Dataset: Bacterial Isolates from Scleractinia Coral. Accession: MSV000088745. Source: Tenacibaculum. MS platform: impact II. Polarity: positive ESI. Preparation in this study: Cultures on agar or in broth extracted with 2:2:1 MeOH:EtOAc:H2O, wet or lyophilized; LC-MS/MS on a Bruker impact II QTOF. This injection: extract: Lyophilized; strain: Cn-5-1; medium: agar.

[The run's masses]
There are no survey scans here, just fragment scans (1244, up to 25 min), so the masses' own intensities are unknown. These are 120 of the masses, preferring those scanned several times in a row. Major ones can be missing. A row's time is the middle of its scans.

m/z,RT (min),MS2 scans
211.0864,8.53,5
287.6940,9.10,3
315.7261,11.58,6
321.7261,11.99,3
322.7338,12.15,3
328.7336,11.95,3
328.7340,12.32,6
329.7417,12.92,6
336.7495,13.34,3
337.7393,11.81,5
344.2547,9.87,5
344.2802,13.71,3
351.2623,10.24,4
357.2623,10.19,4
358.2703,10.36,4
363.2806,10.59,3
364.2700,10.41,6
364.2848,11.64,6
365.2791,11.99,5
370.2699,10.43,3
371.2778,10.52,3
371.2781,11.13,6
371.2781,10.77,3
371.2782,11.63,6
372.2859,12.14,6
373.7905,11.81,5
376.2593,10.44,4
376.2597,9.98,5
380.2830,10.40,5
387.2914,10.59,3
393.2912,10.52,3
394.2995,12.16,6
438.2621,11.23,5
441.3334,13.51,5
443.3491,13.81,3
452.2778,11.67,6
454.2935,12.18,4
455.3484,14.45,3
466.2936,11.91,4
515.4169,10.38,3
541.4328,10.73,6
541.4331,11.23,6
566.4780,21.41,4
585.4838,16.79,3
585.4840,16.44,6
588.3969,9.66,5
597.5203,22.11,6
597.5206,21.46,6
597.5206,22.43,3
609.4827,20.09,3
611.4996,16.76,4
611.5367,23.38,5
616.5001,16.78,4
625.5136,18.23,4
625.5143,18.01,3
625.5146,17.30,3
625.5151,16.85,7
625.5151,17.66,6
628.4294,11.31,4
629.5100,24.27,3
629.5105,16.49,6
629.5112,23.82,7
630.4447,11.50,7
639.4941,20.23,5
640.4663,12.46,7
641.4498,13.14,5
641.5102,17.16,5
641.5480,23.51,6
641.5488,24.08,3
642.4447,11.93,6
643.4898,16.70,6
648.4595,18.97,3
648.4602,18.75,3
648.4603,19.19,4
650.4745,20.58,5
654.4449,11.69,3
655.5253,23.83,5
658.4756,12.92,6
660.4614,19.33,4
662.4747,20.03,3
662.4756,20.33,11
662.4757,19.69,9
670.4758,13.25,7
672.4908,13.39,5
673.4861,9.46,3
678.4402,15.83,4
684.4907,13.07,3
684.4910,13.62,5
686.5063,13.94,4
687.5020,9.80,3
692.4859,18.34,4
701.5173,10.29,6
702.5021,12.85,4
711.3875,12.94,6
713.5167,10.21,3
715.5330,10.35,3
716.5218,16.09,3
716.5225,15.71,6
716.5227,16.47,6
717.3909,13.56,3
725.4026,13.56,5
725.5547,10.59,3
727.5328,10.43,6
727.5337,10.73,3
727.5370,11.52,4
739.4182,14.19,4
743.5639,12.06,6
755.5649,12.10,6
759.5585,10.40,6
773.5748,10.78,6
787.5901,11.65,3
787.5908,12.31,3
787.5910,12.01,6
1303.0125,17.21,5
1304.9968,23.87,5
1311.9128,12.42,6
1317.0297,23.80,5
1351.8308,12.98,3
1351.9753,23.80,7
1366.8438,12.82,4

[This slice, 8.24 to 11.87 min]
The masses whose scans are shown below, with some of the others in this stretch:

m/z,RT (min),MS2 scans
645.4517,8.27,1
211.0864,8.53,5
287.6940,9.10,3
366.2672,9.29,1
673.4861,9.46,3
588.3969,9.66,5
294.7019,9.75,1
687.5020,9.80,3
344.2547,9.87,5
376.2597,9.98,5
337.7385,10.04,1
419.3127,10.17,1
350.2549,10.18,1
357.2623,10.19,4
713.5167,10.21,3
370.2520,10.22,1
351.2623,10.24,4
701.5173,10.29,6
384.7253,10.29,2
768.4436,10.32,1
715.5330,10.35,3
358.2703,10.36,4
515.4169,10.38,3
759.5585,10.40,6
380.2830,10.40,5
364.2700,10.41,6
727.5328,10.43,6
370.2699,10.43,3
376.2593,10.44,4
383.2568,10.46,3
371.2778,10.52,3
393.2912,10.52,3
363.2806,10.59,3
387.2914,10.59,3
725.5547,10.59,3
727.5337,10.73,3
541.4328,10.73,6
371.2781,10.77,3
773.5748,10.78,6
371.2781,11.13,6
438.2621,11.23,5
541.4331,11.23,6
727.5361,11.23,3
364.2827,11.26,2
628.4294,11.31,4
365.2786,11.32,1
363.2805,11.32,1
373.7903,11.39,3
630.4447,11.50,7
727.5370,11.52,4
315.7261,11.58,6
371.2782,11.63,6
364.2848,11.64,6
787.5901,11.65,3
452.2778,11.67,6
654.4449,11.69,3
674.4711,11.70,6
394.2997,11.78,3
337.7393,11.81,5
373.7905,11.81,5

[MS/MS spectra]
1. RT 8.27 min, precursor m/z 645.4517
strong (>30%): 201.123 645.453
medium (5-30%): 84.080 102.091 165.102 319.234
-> Ion formula probably C31H61N6O8+. Class: Fatty Acyls.
Fragment ions: m/z 84.080 C5H10N+ | m/z 102.091 C5H12NO+ | m/z 319.234 C14H31N4O4+ | m/z 645.453 precursor

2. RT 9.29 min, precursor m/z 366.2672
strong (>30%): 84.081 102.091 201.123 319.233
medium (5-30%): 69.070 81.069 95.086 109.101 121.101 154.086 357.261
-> By mass alone: 121.101 C9H13+, 109.101 C8H13+, 95.086 C7H11+, 84.081 C5H10N+, 81.069 C6H9+, 69.070 C5H9+. Possible markers: 84.081 (lysine or pipecolate immonium). No confident formula. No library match.

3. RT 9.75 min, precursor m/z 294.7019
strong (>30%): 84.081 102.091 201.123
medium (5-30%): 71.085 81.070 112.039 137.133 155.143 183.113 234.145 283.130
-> By mass alone: 84.081 C5H10N+, 81.070 C6H9+, 71.085 C5H11+. Possible markers: 84.081 (lysine or pipecolate immonium). No confident formula. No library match.

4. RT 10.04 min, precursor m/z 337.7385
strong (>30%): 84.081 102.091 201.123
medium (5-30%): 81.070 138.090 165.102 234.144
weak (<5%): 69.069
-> By mass alone: 84.081 C5H10N+, 81.070 C6H9+. Possible markers: 84.081 (lysine or pipecolate immonium). No confident formula. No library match.

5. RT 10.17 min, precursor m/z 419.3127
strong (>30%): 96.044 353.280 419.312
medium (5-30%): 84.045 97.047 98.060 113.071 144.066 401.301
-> Ion formula probably C21H43N2O6+.
Fragment ions: m/z 84.045 C4H6NO+ | m/z 96.044 C5H6NO+ | m/z 98.060 C5H8NO+ | m/z 113.071 C5H9N2O+ | m/z 144.066 C6H10NO3+ | m/z 353.280 C20H37N2O3+ | m/z 401.301 C21H41N2O5+ (H2O lost) | m/z 419.312 precursor

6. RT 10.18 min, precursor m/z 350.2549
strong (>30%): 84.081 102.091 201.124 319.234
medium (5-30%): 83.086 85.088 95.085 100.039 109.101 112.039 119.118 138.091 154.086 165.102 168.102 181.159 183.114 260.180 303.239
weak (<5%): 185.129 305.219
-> By mass alone: 119.118 C5H15N2O+, 112.039 C5H6NO2+, 109.101 C8H13+, 100.039 C4H6NO2+, 95.085 C7H11+, 84.081 C5H10N+, 83.086 C6H11+. Possible markers: 84.081 (lysine or pipecolate immonium). No confident formula. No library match.

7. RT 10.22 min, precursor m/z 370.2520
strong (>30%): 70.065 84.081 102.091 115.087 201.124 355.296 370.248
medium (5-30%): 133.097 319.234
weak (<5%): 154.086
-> By mass alone: 115.087 C5H11N2O+, 84.081 C5H10N+, 70.065 C4H8N+. Possible markers: 84.081 (lysine or pipecolate immonium), 70.065 (proline immonium). No confident formula. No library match.

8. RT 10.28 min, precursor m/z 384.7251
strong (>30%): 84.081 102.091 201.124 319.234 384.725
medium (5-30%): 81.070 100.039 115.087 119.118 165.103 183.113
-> By mass alone: 119.118 C5H15N2O+, 115.087 C5H11N2O+, 100.039 C4H6NO2+, 84.081 C5H10N+, 81.070 C6H9+. Possible markers: 84.081 (lysine or pipecolate immonium). No confident formula. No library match.

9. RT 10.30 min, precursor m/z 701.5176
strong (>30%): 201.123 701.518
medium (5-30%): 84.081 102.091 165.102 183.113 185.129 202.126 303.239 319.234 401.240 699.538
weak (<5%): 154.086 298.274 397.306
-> Likely formula C35H68N6O8 ([M+H]+, ion C35H69N6O8+). Class: Fatty Acyls. This scan alone may not settle the call.
Fragment ions: m/z 84.081 C5H10N+ | m/z 102.091 C5H12NO+ | m/z 154.086 C8H12NO2+ | m/z 183.113 C9H15N2O2+ | m/z 185.129 C9H17N2O2+ | m/z 298.274 C18H36NO2+ | m/z 303.239 C14H31N4O3+ | m/z 319.234 C14H31N4O4+ | m/z 397.306 C22H41N2O4+ | m/z 401.240 C18H33N4O6+ | m/z 701.518 precursor
Candidates for C35H68N6O8 [M+H]+, with the chance of each: 11% CC(C)CCCCCCCCC(=O)N(O)CCCCCNC(=O)CCC(=O)N(O)CCCCCNC(=O)CCC(=O)N(O)CCCCCN (in silico) | 7% CCCCCCCCCCCC(=O)N(O)CCCCCNC(=O)CCC(=O)N(O)CCCCCNC(=O)CCC(=O)N(O)CCCCCN (in silico) | 82% something else

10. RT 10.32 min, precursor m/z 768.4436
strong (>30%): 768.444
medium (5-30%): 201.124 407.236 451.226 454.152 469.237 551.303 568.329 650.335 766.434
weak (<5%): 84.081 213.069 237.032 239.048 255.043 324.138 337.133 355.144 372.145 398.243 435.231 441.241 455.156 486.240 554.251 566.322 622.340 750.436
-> Mass differences fit H2O to 750.436. By mass alone: 84.081 C5H10N+. Possible markers: 84.081 (lysine or pipecolate immonium). No confident formula. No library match.

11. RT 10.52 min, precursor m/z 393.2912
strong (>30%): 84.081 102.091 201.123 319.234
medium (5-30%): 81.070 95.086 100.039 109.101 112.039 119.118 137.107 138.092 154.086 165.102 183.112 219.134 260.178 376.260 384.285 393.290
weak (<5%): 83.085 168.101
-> By mass alone: 154.086 C8H12NO2+, 138.092 C8H12NO+, 137.107 C8H13N2+, 119.118 C5H15N2O+, 112.039 C5H6NO2+, 109.101 C8H13+, 100.039 C4H6NO2+, 95.086 C7H11+, 84.081 C5H10N+, 81.070 C6H9+. Possible markers: 84.081 (lysine or pipecolate immonium). No confident formula. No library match.

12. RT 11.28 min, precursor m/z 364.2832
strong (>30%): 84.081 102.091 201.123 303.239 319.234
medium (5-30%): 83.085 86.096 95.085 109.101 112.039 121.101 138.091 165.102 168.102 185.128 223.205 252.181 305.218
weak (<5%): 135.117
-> By mass alone: 121.101 C9H13+, 112.039 C5H6NO2+, 109.101 C8H13+, 95.085 C7H11+, 86.096 C5H12N+, 84.081 C5H10N+, 83.085 C6H11+. Possible markers: 86.096 (leucine or isoleucine immonium), 84.081 (lysine or pipecolate immonium). No confident formula. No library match.

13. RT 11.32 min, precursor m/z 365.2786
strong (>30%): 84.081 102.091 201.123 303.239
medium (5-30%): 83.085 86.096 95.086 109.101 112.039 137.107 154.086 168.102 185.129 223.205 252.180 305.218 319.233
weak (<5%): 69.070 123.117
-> Ion formula probably C21H37N2O3+. This scan alone may not settle the call.
Fragment ions: m/z 69.070 C5H9+ | m/z 83.085 C6H11+ | m/z 84.081 C5H10N+ | m/z 86.096 C5H12N+ | m/z 95.086 C7H11+ | m/z 102.091 C5H12NO+ | m/z 109.101 C8H13+ | m/z 112.039 C5H6NO2+ | m/z 123.117 C9H15+ | m/z 137.107 C8H13N2+ | m/z 154.086 C8H12NO2+ | m/z 168.102 C9H14NO2+ | m/z 185.129 C9H17N2O2+ | m/z 223.205 C15H27O+
Candidates for C21H36N2O3 [M+H]+, with the chance of each: 13% CCC12CN(C(=O)CC(C)C)CC(CC)(CN(C(=O)CC(C)C)C1)C2=O | 87% something else

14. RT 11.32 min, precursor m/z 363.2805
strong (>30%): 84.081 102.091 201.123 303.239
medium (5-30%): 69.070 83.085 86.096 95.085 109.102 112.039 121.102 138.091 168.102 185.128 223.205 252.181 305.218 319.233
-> By mass alone: 121.102 C9H13+, 112.039 C5H6NO2+, 109.102 C8H13+, 95.085 C7H11+, 86.096 C5H12N+, 84.081 C5H10N+, 83.085 C6H11+, 69.070 C5H9+. Possible markers: 86.096 (leucine or isoleucine immonium), 84.081 (lysine or pipecolate immonium). No confident formula. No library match.

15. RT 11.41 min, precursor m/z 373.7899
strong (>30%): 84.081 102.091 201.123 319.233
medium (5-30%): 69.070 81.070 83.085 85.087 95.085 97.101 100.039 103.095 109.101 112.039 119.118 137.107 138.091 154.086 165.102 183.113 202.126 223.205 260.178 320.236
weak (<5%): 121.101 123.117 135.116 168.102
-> By mass alone: 137.107 C8H13N2+, 119.118 C5H15N2O+, 112.039 C5H6NO2+, 109.101 C8H13+, 100.039 C4H6NO2+, 97.101 C7H13+, 95.085 C7H11+, 84.081 C5H10N+, 83.085 C6H11+, 81.070 C6H9+, 69.070 C5H9+. Possible markers: 84.081 (lysine or pipecolate immonium). No confident formula. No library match.

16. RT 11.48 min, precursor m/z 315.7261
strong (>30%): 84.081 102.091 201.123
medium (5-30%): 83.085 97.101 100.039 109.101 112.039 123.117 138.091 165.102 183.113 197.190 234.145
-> By mass alone: 112.039 C5H6NO2+, 109.101 C8H13+, 100.039 C4H6NO2+, 97.101 C7H13+, 84.081 C5H10N+, 83.085 C6H11+. Possible markers: 84.081 (lysine or pipecolate immonium). No confident formula. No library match.

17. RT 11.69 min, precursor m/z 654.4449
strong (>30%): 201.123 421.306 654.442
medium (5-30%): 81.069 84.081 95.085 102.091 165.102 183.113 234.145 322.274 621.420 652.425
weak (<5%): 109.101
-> Likely formula C33H59N5O8 ([M+H]+, ion C33H60N5O8+).
Fragment ions: m/z 81.069 C6H9+ | m/z 84.081 C5H10N+ | m/z 95.085 C7H11+ | m/z 102.091 C5H12NO+ | m/z 109.101 C8H13+ | m/z 183.113 C9H15N2O2+ | m/z 234.145 C9H20N3O4+ | m/z 322.274 C20H36NO2+ | m/z 421.306 C24H41N2O4+ | m/z 654.442 precursor

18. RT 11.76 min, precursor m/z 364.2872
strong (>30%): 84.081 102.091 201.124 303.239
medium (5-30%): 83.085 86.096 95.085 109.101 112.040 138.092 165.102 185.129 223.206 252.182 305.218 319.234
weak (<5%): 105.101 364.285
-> By mass alone: 138.092 C8H12NO+, 112.040 C5H6NO2+, 109.101 C8H13+, 95.085 C7H11+, 86.096 C5H12N+, 84.081 C5H10N+, 83.085 C6H11+. Possible markers: 86.096 (leucine or isoleucine immonium), 84.081 (lysine or pipecolate immonium). No confident formula. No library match.

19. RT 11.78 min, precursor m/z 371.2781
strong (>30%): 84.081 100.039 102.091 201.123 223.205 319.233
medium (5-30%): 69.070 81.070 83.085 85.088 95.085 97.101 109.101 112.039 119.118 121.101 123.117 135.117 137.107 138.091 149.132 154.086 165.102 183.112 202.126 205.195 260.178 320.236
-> By mass alone: 149.132 C11H17+, 137.107 C8H13N2+, 135.117 C10H15+, 123.117 C9H15+, 121.101 C9H13+, 119.118 C5H15N2O+, 112.039 C5H6NO2+, 109.101 C8H13+, 100.039 C4H6NO2+, 97.101 C7H13+, 95.085 C7H11+, 84.081 C5H10N+, 83.085 C6H11+, 81.070 C6H9+, 69.070 C5H9+. Possible markers: 84.081 (lysine or pipecolate immonium). No confident formula. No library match.

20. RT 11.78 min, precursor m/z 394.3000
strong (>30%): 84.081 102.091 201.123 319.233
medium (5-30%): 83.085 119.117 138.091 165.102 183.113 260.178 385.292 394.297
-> By mass alone: 119.117 C5H15N2O+, 84.081 C5H10N+, 83.085 C6H11+. Possible markers: 84.081 (lysine or pipecolate immonium). No confident formula. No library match.

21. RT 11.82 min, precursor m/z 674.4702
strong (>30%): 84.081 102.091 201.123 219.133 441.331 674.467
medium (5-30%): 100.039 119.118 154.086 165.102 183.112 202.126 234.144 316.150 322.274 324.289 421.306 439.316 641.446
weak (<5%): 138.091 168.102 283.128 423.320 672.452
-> Likely formula C33H63N5O9 ([M+H]+, ion C33H64N5O9+). Class: Fatty Acyls.
Fragment ions: m/z 84.081 C5H10N+ | m/z 100.039 C4H6NO2+ | m/z 102.091 C5H12NO+ | m/z 119.118 C5H15N2O+ | m/z 138.091 C8H12NO+ | m/z 154.086 C8H12NO2+ | m/z 168.102 C9H14NO2+ | m/z 183.112 C9H15N2O2+ | m/z 219.133 C9H19N2O4+ | m/z 234.144 C9H20N3O4+ | m/z 283.128 C13H19N2O5+ | m/z 316.150 C13H22N3O6+ | m/z 322.274 C20H36NO2+ | m/z 324.289 C20H38NO2+ | m/z 421.306 C24H41N2O4+ | m/z 439.316 C24H43N2O5+ | m/z 441.331 C24H45N2O5+ | m/z 674.467 precursor

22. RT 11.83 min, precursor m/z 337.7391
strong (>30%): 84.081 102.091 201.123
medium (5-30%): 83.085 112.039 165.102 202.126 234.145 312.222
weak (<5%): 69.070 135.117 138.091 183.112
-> By mass alone: 112.039 C5H6NO2+, 84.081 C5H10N+, 83.085 C6H11+. Possible markers: 84.081 (lysine or pipecolate immonium). No confident formula. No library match.

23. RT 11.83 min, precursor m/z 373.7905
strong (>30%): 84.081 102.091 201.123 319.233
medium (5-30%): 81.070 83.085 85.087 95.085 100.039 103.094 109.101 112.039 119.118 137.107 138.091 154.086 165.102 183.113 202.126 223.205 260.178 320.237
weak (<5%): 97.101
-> By mass alone: 137.107 C8H13N2+, 119.118 C5H15N2O+, 112.039 C5H6NO2+, 109.101 C8H13+, 100.039 C4H6NO2+, 95.085 C7H11+, 84.081 C5H10N+, 83.085 C6H11+, 81.070 C6H9+. Possible markers: 84.081 (lysine or pipecolate immonium). No confident formula. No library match.

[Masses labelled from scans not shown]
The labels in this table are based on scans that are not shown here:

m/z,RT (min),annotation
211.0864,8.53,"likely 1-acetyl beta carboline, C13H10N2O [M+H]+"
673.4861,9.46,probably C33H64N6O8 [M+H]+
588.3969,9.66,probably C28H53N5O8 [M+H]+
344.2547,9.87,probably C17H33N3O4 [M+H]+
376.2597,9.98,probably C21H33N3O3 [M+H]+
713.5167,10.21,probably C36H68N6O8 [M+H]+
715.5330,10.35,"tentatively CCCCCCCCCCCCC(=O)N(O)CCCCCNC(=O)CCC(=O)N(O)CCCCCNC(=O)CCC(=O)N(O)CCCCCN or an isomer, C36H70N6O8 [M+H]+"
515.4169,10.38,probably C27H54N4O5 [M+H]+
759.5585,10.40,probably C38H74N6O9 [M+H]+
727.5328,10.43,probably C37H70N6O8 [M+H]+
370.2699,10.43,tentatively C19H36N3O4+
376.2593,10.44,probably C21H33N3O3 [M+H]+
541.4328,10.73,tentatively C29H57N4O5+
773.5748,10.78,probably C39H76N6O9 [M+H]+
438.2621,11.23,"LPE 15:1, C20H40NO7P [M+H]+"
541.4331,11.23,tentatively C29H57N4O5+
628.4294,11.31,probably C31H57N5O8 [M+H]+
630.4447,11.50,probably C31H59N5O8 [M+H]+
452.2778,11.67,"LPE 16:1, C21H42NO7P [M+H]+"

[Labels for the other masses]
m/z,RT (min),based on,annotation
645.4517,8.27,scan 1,tentatively C31H61N6O8+
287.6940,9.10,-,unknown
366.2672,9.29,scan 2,unknown
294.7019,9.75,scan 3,unknown
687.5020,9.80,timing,probably [2M+H]+ of the molecule that gives 344.2547 (C17H33N3O4)
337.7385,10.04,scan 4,unknown
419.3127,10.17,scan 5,tentatively C21H43N2O6+
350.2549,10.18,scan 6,unknown
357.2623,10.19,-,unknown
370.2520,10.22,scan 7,unknown
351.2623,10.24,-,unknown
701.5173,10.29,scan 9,probably C35H68N6O8 [M+H]+
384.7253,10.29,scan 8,unknown
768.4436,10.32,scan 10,unknown
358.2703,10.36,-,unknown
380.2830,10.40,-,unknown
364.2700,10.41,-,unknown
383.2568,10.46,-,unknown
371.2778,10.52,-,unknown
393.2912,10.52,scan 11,unknown
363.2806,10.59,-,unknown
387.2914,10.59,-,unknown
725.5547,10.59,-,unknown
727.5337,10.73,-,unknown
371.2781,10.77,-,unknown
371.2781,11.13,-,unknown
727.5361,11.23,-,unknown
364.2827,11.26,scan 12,unknown
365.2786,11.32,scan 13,tentatively C21H37N2O3+
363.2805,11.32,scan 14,unknown
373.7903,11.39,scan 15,unknown
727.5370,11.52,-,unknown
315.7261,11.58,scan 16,unknown
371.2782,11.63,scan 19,unknown
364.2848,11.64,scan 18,unknown
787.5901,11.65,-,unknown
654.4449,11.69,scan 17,probably C33H59N5O8 [M+H]+
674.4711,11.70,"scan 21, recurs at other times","probably C33H63N5O9 [M+H]+ (perhaps background, or a peak's tail)"
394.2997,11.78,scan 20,unknown
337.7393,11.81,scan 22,unknown
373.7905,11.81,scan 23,unknown

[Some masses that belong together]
- At 9.87 min, 2 masses probably come from one molecule, C17H33N3O4: 344.2547 [M+H]+ and 687.5020 [2M+H]+.